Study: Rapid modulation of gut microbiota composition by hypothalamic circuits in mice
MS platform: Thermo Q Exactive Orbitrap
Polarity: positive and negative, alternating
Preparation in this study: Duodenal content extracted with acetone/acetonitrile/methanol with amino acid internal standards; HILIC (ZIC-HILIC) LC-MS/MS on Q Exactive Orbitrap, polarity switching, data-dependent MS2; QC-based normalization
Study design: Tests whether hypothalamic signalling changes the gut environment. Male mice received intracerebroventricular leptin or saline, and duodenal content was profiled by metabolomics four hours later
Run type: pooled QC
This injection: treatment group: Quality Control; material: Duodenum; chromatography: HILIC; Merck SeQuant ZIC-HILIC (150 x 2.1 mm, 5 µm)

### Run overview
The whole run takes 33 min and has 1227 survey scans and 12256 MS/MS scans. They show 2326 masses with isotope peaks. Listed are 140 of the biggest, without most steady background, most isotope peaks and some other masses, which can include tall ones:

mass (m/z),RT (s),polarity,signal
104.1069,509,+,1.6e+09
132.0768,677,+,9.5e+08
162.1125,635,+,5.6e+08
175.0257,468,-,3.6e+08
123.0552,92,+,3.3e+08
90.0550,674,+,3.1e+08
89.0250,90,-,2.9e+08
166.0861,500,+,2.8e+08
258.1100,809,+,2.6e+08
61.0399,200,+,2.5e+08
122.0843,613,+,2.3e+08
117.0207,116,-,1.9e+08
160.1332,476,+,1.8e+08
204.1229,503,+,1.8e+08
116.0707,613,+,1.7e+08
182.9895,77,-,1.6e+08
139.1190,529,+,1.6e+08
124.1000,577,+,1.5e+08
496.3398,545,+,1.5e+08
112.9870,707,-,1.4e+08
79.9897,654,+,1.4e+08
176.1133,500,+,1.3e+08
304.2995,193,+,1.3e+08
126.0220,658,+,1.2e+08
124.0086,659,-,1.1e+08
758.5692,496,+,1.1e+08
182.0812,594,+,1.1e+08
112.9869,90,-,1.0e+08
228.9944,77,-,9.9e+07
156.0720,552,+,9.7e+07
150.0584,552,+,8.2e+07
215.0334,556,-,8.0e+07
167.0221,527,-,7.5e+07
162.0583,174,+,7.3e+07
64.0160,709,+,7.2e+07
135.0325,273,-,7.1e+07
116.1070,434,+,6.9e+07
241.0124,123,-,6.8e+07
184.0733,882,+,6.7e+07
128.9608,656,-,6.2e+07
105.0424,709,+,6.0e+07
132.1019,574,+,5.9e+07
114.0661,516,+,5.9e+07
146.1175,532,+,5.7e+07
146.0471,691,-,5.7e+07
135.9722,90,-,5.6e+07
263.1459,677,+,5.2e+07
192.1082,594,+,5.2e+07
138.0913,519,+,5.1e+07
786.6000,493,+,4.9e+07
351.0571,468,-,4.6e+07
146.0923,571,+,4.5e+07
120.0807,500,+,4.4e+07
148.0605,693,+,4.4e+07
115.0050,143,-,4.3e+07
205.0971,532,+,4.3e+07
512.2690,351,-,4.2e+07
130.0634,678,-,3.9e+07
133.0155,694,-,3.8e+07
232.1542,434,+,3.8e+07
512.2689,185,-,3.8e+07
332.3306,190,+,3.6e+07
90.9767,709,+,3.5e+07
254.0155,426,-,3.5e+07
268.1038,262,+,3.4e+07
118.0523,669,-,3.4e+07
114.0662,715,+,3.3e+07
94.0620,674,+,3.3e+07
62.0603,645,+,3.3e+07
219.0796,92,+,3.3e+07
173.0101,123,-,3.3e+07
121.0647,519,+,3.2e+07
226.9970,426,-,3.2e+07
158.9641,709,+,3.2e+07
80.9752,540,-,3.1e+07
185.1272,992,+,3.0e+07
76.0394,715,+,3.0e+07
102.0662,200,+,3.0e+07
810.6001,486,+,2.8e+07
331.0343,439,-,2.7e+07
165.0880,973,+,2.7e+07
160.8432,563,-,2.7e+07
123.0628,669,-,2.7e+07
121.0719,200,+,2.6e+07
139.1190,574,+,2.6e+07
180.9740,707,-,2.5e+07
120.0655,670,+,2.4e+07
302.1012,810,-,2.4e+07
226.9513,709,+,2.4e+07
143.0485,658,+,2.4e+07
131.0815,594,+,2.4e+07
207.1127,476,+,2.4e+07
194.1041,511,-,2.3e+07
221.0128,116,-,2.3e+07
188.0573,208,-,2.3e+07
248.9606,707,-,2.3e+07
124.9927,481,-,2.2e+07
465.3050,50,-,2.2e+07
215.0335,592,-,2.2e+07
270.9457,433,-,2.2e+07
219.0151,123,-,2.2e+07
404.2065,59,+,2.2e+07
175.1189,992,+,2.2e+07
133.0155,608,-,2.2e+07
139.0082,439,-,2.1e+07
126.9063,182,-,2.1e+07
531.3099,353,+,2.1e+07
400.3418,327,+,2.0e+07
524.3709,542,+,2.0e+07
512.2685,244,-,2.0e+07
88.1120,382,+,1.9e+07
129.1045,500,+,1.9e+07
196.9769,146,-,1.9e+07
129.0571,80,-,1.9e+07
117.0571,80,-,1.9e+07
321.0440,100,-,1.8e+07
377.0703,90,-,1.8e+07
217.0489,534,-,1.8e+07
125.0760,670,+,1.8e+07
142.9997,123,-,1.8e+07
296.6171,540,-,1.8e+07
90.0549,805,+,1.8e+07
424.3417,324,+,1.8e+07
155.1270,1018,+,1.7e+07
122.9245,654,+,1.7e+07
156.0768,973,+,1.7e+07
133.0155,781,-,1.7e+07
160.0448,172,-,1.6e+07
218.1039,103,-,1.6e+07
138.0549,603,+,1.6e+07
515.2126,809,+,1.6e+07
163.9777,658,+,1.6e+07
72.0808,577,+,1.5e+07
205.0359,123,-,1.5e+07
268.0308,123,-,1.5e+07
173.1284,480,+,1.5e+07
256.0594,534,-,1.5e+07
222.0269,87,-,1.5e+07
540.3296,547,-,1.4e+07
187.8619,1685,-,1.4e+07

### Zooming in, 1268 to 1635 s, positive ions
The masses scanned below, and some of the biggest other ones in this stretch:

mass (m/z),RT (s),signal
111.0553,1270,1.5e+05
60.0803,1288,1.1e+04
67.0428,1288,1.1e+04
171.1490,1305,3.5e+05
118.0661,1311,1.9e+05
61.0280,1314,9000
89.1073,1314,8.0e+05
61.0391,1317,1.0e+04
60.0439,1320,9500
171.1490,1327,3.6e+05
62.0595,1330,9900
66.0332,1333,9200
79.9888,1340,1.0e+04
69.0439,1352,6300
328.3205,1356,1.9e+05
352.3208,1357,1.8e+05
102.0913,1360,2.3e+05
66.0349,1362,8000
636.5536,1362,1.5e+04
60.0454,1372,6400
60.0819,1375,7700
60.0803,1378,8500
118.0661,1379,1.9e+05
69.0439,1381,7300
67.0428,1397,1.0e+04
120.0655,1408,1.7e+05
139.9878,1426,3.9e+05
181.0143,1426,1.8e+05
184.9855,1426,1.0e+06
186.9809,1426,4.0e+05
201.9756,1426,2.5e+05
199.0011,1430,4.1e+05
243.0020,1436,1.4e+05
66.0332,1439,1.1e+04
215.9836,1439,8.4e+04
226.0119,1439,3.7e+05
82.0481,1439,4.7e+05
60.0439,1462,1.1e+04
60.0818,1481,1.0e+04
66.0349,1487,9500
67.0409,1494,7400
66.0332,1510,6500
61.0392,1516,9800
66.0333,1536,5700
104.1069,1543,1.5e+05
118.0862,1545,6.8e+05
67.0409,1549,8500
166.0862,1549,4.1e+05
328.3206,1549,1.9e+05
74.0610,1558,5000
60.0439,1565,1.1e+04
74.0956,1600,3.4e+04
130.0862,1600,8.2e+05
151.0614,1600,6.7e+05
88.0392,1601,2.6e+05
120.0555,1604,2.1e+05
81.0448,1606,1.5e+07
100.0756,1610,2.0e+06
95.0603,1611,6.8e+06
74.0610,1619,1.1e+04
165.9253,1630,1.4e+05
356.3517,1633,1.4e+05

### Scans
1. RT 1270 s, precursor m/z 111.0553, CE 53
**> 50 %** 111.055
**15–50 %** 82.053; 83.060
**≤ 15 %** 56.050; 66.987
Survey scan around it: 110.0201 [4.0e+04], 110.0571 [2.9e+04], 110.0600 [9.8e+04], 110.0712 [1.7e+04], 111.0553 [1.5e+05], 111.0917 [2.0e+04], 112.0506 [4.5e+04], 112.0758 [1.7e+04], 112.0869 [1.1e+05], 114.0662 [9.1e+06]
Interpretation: C5H7N2O+; most likely C5H6N2O as [M+H]+. No structure assigned. Estimated probability 0.91.
Structure candidates for C5H6N2O [M+H]+, most likely first:
- Imidazole-4-acetaldehyde, O=CCc1c[nH]cn1 0.46
- something else 0.54
Peaks:
- m/z 56.050 C3H6N+ loss of C2HNO
- m/z 83.060 C4H7N2+ loss of CO
- m/z 111.055 C5H7N2O+ precursor

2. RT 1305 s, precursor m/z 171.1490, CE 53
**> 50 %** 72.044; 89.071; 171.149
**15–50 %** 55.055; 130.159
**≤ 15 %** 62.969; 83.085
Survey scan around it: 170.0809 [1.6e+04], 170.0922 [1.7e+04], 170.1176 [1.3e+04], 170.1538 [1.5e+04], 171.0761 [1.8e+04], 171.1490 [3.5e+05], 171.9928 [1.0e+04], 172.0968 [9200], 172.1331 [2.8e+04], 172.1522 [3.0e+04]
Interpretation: C9H19N2O+; most likely C9H18N2O as [M+H]+. No structure assigned. Estimated probability 0.93.
Structure candidates for C9H18N2O [M+H]+, most likely first:
- 3-Cyclohexyl-1,1-dimethylurea, CN(C)C(=O)NC1CCCCC1 0.44
- something else 0.56
Peaks:
- m/z 55.055 C4H7+
- m/z 72.044 C3H6NO+ loss of C6H13N
- m/z 83.085 C6H11+ loss of C3H8N2O
- m/z 89.071 C3H9N2O+ loss of C6H10
- m/z 171.149 C9H19N2O+ precursor

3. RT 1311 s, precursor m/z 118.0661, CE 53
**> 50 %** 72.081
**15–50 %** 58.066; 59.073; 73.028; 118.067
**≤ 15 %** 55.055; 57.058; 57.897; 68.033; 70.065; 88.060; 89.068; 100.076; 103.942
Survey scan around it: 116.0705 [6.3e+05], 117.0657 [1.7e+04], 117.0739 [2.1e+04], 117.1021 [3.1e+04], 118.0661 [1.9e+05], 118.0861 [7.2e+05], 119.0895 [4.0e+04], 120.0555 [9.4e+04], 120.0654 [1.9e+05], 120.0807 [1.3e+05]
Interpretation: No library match. No confident formula. The spectrum may be mixed.

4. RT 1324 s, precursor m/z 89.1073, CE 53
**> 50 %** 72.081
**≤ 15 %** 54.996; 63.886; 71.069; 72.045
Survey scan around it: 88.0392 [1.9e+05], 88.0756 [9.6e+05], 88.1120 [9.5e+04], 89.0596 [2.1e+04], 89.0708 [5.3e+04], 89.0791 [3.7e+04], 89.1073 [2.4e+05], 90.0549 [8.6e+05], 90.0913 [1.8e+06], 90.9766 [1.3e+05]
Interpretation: Best structure, with high confidence: Putrescine, NCCCCN (C4H12N2, [M+H]+). Estimated probability 0.91. Class: Organonitrogen compounds.
Structure candidates for C4H12N2 [M+H]+, most likely first:
- Putrescine, NCCCCN 0.91
- something else 0.09
Peaks:
- m/z 72.081 C4H10N+ loss of NH3

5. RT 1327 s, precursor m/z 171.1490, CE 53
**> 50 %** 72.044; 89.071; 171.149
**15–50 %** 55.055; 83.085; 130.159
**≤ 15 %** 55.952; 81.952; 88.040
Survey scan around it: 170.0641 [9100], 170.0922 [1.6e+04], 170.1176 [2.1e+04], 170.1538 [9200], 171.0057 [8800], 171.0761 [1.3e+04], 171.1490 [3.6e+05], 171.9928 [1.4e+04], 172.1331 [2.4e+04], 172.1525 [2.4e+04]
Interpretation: C9H19N2O+; most likely C9H18N2O as [M+H]+. No structure assigned. Estimated probability 0.92.
Structure candidates for C9H18N2O [M+H]+, most likely first:
- 3-Cyclohexyl-1,1-dimethylurea, CN(C)C(=O)NC1CCCCC1 0.44
- something else 0.56
Peaks:
- m/z 55.055 C4H7+
- m/z 72.044 C3H6NO+ loss of C6H13N
- m/z 83.085 C6H11+ loss of C3H8N2O
- m/z 89.071 C3H9N2O+ loss of C6H10
- m/z 171.149 C9H19N2O+ precursor

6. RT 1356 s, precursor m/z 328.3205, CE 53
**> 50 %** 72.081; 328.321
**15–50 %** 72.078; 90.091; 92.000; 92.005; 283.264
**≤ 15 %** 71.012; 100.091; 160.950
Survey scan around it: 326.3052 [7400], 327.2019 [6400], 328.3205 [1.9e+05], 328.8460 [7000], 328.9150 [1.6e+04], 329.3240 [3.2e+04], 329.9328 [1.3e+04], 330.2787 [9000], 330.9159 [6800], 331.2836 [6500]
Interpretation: Tentative composition C20H42NO2+. Estimated probability 0.71.
Peaks:
- m/z 71.012 C3H3O2+
- m/z 72.081 C4H10N+
- m/z 90.091 C4H12NO+
- m/z 283.264 C18H35O2+ loss of C2H7N
- m/z 328.321 C20H42NO2+ precursor

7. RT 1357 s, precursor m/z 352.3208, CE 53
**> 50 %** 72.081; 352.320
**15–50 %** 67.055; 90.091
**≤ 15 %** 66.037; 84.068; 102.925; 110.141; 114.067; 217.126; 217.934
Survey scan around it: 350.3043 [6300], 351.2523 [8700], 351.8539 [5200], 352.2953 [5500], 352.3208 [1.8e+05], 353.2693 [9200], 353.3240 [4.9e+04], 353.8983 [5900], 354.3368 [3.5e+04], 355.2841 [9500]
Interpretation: Ion formula C22H42NO2+; adduct and structure open. Estimated probability 0.96.
Peaks:
- m/z 67.055 C5H7+
- m/z 72.081 C4H10N+
- m/z 90.091 C4H12NO+
- m/z 352.320 C22H42NO2+ precursor

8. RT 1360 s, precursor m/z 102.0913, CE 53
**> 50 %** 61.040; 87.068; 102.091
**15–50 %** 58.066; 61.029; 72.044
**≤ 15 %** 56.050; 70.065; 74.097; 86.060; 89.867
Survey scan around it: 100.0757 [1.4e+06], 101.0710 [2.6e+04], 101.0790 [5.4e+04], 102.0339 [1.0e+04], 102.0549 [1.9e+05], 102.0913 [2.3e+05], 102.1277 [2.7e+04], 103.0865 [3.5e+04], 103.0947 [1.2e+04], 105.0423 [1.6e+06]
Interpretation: Ion formula C5H12NO+; adduct and structure open. Estimated probability 0.96.
Peaks:
- m/z 56.050 C3H6N+ loss of C2H6O
- m/z 58.066 C3H8N+ loss of C2H4O
- m/z 70.065 C4H8N+ loss of CH4O
- m/z 72.044 C3H6NO+ loss of C2H6
- m/z 74.097 C4H12N+ loss of CO
- m/z 86.060 C4H8NO+ loss of CH4
- m/z 102.091 C5H12NO+ precursor

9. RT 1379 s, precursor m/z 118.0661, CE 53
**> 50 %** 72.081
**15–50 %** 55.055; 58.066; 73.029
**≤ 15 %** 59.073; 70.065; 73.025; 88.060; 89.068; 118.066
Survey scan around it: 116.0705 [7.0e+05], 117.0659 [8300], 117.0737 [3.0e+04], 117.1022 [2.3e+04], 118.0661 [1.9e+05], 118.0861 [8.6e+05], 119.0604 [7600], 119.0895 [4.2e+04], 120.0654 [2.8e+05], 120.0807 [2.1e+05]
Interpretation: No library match. No confident formula. The spectrum may be mixed.

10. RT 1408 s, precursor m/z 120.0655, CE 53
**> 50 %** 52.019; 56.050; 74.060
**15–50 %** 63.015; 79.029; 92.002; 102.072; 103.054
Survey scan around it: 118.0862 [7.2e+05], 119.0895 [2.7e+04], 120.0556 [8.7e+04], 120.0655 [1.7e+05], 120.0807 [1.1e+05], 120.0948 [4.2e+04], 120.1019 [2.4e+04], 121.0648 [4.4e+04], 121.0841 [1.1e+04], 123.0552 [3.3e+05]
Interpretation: Tentatively threonine, CC(O)C(N)C(=O)O or a related isomer (C4H9NO3, [M+H]+). Estimated probability 0.54. Class: Carboxylic acids and derivatives. The spectrum may be mixed.
Structure candidates for C4H9NO3 [M+H]+, most likely first:
- threonine, CC(O)C(N)C(=O)O 0.30
- O=C(O)CNCCO 0.10
- Homoserine, NC(CCO)C(=O)O 0.07
- something else 0.53
Peaks:
- m/z 52.019 C3H2N+
- m/z 56.050 C3H6N+ loss of CH2O2 + H2O
- m/z 74.060 C3H8NO+ loss of CH2O2

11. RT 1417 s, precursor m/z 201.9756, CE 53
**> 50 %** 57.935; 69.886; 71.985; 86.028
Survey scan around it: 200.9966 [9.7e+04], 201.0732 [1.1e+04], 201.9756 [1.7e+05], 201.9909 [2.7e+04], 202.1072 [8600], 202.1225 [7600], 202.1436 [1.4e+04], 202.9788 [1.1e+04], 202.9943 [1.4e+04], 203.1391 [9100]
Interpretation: Likely inorganic or metal-containing ion. Estimated probability 0.65.

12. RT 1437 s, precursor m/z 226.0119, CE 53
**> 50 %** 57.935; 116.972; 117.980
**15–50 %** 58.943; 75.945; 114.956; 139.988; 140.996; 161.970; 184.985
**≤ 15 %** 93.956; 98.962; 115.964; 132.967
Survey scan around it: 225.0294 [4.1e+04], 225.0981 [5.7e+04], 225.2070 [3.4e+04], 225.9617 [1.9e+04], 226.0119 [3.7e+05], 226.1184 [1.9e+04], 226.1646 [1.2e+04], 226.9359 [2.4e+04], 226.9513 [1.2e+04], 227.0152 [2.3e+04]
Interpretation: Likely inorganic or metal-containing ion. Estimated probability 0.80.

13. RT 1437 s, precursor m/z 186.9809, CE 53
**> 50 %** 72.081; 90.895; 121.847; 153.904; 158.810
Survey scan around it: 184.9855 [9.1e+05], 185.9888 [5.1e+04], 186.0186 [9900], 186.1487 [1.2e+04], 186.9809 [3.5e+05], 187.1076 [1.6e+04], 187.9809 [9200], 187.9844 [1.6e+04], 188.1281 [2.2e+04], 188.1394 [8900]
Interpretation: Likely inorganic or metal-containing ion. Estimated probability 0.65.

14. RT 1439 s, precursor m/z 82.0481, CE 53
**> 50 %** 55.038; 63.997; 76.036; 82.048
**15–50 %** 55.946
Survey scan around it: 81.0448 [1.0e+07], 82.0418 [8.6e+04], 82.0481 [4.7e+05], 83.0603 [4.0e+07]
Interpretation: Ion formula C4H5N2+; adduct and structure open. The selected precursor is its M+1 isotope peak.

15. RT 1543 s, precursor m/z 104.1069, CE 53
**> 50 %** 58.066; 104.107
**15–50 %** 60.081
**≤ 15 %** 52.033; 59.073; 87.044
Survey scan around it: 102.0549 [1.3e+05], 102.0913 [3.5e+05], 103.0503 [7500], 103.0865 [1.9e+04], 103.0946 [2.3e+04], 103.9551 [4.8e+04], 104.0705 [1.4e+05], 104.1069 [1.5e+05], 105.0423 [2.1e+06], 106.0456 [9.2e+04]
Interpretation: Ion formula C5H14NO+; adduct and structure open. Estimated probability 1.00. Class: Organonitrogen compounds.
Peaks:
- m/z 58.066 C3H8N+ loss of C2H6O
- m/z 60.081 C3H10N+ loss of C2H4O
- m/z 104.107 C5H14NO+ precursor

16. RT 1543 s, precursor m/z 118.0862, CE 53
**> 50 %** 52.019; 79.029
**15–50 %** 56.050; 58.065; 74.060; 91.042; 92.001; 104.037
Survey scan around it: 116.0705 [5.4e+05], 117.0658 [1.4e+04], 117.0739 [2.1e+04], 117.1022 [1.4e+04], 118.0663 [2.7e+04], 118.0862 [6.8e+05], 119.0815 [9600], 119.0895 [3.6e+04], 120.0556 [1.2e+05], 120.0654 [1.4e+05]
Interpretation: Ion formula C5H12NO2+; adduct and structure open. Estimated probability 0.99.
Peaks:
- m/z 52.019 C3H2N+
- m/z 56.050 C3H6N+ loss of C2H6O2
- m/z 58.065 C3H8N+ loss of C2H4O2
- m/z 74.060 C3H8NO+ loss of C2H4O

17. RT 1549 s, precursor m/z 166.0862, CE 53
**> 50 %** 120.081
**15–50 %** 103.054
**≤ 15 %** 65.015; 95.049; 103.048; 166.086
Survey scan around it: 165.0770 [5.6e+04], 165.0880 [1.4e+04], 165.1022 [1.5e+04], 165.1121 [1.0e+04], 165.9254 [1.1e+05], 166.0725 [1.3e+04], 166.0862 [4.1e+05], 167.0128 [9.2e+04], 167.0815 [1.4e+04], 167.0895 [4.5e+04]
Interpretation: Best structure, with high confidence: Phenylalanine, NC(Cc1ccccc1)C(=O)O (C9H11NO2, [M+H]+). Estimated probability 0.94. Class: Carboxylic acids and derivatives.
Structure candidates for C9H11NO2 [M+H]+, most likely first:
- Phenylalanine, NC(Cc1ccccc1)C(=O)O 0.94
- something else 0.06
Peaks:
- m/z 95.049 C6H7O+ loss of C3H5NO
- m/z 103.054 C8H7+ loss of CH5NO2
- m/z 120.081 C8H10N+ phenylalanine immonium
- m/z 166.086 C9H12NO2+ precursor

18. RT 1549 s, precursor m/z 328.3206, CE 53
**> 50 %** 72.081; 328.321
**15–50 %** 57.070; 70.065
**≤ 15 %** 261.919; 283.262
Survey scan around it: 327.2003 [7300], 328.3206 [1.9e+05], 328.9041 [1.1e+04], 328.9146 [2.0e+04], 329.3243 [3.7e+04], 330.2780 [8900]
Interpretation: C20H42NO2+; most likely C20H41NO2 as [M+H]+. No structure assigned. Estimated probability 0.98. Class: Fatty Acyls.
Structure candidates for C20H41NO2 [M+H]+, most likely first:
- 1-(dimethylamino)ethyl hexadecanoate, CCCCCCCCCCCCCCCC(=O)OC(C)N(C)C 0.07
- 2-(dimethylamino)ethyl hexadecanoate, CCCCCCCCCCCCCCCC(=O)OCCN(C)C 0.04
- something else 0.89
Peaks:
- m/z 57.070 C4H9+
- m/z 70.065 C4H8N+
- m/z 72.081 C4H10N+
- m/z 328.321 C20H42NO2+ precursor

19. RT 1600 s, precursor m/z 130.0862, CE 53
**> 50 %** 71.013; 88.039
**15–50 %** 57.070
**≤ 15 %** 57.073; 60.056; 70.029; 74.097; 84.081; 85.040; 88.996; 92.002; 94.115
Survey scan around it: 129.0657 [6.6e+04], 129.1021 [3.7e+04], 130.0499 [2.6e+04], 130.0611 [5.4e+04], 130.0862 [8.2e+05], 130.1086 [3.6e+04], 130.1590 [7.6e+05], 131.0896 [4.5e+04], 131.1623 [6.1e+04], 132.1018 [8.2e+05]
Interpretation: C6H12NO2+; most likely C6H11NO2 as [M+H]+. No structure assigned. Estimated probability 0.95.
Structure candidates for C6H11NO2 [M+H]+, most likely first:
- CC(C)NC(=O)C=CO (in silico) 0.09
- 3-propoxyprop-2-enamide, CCCOC=CC(N)=O 0.03
- 3-hydroxy-N-propylprop-2-enamide, CCCNC(=O)C=CO 0.03
- something else 0.85
Peaks:
- m/z 57.070 C4H9+ loss of C2H3NO2
- m/z 70.029 C3H4NO+ loss of C3H8O
- m/z 71.013 C3H3O2+ loss of C3H9N
- m/z 74.097 C4H12N+ loss of C2O2
- m/z 84.081 C5H10N+ loss of CH2O2
- m/z 88.039 C3H6NO2+ loss of C3H6

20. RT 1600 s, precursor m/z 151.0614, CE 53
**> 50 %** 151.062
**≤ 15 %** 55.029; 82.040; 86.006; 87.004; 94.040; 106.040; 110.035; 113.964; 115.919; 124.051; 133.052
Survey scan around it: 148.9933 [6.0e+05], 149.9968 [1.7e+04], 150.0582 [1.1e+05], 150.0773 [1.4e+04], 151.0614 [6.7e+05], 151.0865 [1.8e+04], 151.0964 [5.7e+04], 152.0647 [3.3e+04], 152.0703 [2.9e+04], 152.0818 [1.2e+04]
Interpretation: Ion formula C6H7N4O+; adduct and structure open. Estimated probability 1.00. Class: Imidazopyrimidines.
Peaks:
- m/z 55.029 C2H3N2+ loss of C4H4N2O
- m/z 82.040 C3H4N3+ loss of C3H3NO
- m/z 94.040 C4H4N3+ loss of C2H3NO
- m/z 106.040 C5H4N3+ loss of CH3NO
- m/z 110.035 C4H4N3O+ loss of C2H3N
- m/z 124.051 C5H6N3O+ loss of HCN
- m/z 133.052 C6H5N4+ loss of H2O
- m/z 151.062 C6H7N4O+ precursor

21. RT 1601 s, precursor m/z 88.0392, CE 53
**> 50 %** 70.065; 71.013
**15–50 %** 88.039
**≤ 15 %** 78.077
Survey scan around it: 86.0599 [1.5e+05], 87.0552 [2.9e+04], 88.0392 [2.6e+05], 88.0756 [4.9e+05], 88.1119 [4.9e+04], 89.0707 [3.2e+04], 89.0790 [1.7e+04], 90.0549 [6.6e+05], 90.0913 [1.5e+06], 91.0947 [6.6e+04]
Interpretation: Ion formula C3H6NO2+; adduct and structure open. Estimated probability 1.00.
Peaks:
- m/z 71.013 C3H3O2+ loss of NH3
- m/z 88.039 C3H6NO2+ precursor

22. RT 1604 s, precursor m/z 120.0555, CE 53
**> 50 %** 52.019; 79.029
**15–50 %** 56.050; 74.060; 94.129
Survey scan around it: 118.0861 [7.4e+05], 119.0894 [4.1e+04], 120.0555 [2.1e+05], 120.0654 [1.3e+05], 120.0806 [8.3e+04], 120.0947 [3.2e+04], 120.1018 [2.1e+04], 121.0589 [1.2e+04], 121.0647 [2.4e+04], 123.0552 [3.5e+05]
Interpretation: Ion formula C6H6N3+; adduct and structure open. Estimated probability 0.99.
Peaks:
- m/z 52.019 C3H2N+ loss of C3H4N2
- m/z 79.029 C4H3N2+ loss of C2H3N

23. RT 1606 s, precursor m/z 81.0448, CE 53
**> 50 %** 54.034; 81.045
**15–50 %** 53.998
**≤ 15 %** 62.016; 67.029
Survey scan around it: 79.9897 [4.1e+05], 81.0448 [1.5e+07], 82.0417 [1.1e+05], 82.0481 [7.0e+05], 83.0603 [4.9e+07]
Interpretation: C4H5N2+; most likely C4H4N2 as [M+H]+. No structure assigned. Estimated probability 0.90.
Peaks:
- m/z 54.034 C3H4N+ loss of HCN
- m/z 81.045 C4H5N2+ precursor

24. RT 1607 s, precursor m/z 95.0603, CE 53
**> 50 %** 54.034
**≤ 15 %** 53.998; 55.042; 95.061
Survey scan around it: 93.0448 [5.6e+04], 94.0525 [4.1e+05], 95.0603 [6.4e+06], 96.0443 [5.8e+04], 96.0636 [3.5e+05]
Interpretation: Ion formula C5H7N2+; adduct and structure open. Estimated probability 1.00.
Peaks:
- m/z 54.034 C3H4N+ loss of C2H3N
- m/z 95.061 C5H7N2+ precursor

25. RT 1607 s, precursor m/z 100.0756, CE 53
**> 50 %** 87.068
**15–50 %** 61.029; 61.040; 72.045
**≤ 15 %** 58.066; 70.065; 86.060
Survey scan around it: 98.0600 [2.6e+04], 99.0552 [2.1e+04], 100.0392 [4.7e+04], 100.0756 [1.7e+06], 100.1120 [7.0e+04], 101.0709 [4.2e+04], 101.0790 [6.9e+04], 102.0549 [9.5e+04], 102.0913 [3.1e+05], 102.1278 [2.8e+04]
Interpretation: Ion formula C5H10NO+; adduct and structure open. Estimated probability 0.90.
Peaks:
- m/z 58.066 C3H8N+ loss of C2H2O
- m/z 72.045 C3H6NO+ loss of C2H4

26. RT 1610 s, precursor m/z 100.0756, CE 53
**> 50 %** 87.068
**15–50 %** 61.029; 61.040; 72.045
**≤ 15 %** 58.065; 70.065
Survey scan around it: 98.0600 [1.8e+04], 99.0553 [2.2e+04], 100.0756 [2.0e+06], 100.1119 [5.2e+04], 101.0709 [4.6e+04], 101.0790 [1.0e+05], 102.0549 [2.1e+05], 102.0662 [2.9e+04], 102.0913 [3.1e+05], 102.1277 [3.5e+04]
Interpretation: Ion formula C5H10NO+; adduct and structure open. Estimated probability 0.90.
Peaks:
- m/z 58.065 C3H8N+ loss of C2H2O
- m/z 70.065 C4H8N+ loss of CH2O
- m/z 72.045 C3H6NO+ loss of C2H4

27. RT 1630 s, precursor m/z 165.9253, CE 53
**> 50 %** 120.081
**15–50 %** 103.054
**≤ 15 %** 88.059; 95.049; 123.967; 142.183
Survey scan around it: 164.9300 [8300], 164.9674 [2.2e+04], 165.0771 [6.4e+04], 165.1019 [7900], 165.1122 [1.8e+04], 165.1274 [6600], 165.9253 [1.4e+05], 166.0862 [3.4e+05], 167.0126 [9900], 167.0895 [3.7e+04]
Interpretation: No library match. No confident formula. The spectrum may be mixed.

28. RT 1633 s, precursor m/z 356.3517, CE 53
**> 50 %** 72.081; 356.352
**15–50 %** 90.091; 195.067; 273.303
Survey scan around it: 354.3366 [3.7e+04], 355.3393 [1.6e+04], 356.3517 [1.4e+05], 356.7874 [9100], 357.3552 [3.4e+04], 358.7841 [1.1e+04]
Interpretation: Ion formula C22H46NO2+; adduct and structure open. Estimated probability 0.97.
Structure candidates for C22H45NO2 [M+H]+, most likely first:
- 2-(dimethylamino)ethyl octadecanoate, CCCCCCCCCCCCCCCCCC(=O)OCCN(C)C 0.22
- something else 0.78
Peaks:
- m/z 72.081 C4H10N+
- m/z 90.091 C4H12NO+
- m/z 356.352 C22H46NO2+ precursor

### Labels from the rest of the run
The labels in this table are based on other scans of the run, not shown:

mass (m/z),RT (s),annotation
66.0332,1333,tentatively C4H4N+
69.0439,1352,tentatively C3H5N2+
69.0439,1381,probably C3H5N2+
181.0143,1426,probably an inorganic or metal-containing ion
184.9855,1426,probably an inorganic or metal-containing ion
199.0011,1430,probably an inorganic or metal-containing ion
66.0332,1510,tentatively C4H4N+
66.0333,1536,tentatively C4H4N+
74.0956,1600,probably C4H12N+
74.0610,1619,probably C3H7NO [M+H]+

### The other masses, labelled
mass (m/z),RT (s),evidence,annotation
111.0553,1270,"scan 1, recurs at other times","probably C5H6N2O [M+H]+ (perhaps background, or a peak's tail)"
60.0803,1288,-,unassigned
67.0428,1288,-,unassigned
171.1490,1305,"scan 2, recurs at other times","probably C9H18N2O [M+H]+ (perhaps background, or a peak's tail)"
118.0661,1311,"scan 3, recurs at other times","unassigned (perhaps background, or a peak's tail)"
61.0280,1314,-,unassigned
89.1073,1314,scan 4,"Putrescine, C4H12N2 [M+H]+"
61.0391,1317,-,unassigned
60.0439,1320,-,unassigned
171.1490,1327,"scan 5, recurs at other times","probably C9H18N2O [M+H]+ (perhaps background, or a peak's tail)"
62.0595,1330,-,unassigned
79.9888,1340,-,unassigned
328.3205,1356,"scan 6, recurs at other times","tentatively C20H42NO2+ (perhaps background, or a peak's tail)"
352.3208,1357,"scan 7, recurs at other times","C22H42NO2+ (perhaps background, or a peak's tail)"
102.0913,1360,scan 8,C5H12NO+
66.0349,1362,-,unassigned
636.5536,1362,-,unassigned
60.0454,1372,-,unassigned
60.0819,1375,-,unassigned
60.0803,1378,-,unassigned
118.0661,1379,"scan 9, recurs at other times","unassigned (perhaps background, or a peak's tail)"
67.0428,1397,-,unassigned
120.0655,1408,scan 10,"tentatively threonine or an isomer, C4H9NO3 [M+H]+ (the spectrum may be mixed)"
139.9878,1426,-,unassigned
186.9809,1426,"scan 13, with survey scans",probably an isotope peak of 184.9855
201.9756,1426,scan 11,probably an inorganic or metal-containing ion
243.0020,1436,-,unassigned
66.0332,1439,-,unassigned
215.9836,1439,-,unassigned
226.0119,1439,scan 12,probably an inorganic or metal-containing ion
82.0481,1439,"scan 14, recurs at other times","perhaps an isotope peak of C4H5N2+ (perhaps background, or a peak's tail)"
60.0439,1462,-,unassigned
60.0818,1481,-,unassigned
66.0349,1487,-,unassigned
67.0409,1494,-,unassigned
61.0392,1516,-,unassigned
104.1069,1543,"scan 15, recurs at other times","C5H14NO+ (perhaps background, or a peak's tail)"
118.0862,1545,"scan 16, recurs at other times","C5H12NO2+ (perhaps background, or a peak's tail)"
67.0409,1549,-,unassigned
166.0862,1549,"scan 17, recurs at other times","Phenylalanine, C9H11NO2 [M+H]+ (perhaps background, or a peak's tail)"
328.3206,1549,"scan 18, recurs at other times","probably C20H41NO2 [M+H]+ (perhaps background, or a peak's tail)"
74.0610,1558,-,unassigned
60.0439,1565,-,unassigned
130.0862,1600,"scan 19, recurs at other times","probably C6H11NO2 [M+H]+ (perhaps background, or a peak's tail)"
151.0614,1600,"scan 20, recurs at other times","C6H7N4O+ (perhaps background, or a peak's tail)"
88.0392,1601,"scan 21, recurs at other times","C3H6NO2+ (perhaps background, or a peak's tail)"
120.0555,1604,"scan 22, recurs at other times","C6H6N3+ (perhaps background, or a peak's tail)"
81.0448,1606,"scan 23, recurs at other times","probably C4H4N2 [M+H]+ (perhaps background, or a peak's tail)"
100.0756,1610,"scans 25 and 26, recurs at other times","C5H10NO+ (perhaps background, or a peak's tail)"
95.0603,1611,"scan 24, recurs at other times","C5H7N2+ (perhaps background, or a peak's tail)"
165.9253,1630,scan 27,unassigned
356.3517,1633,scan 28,C22H46NO2+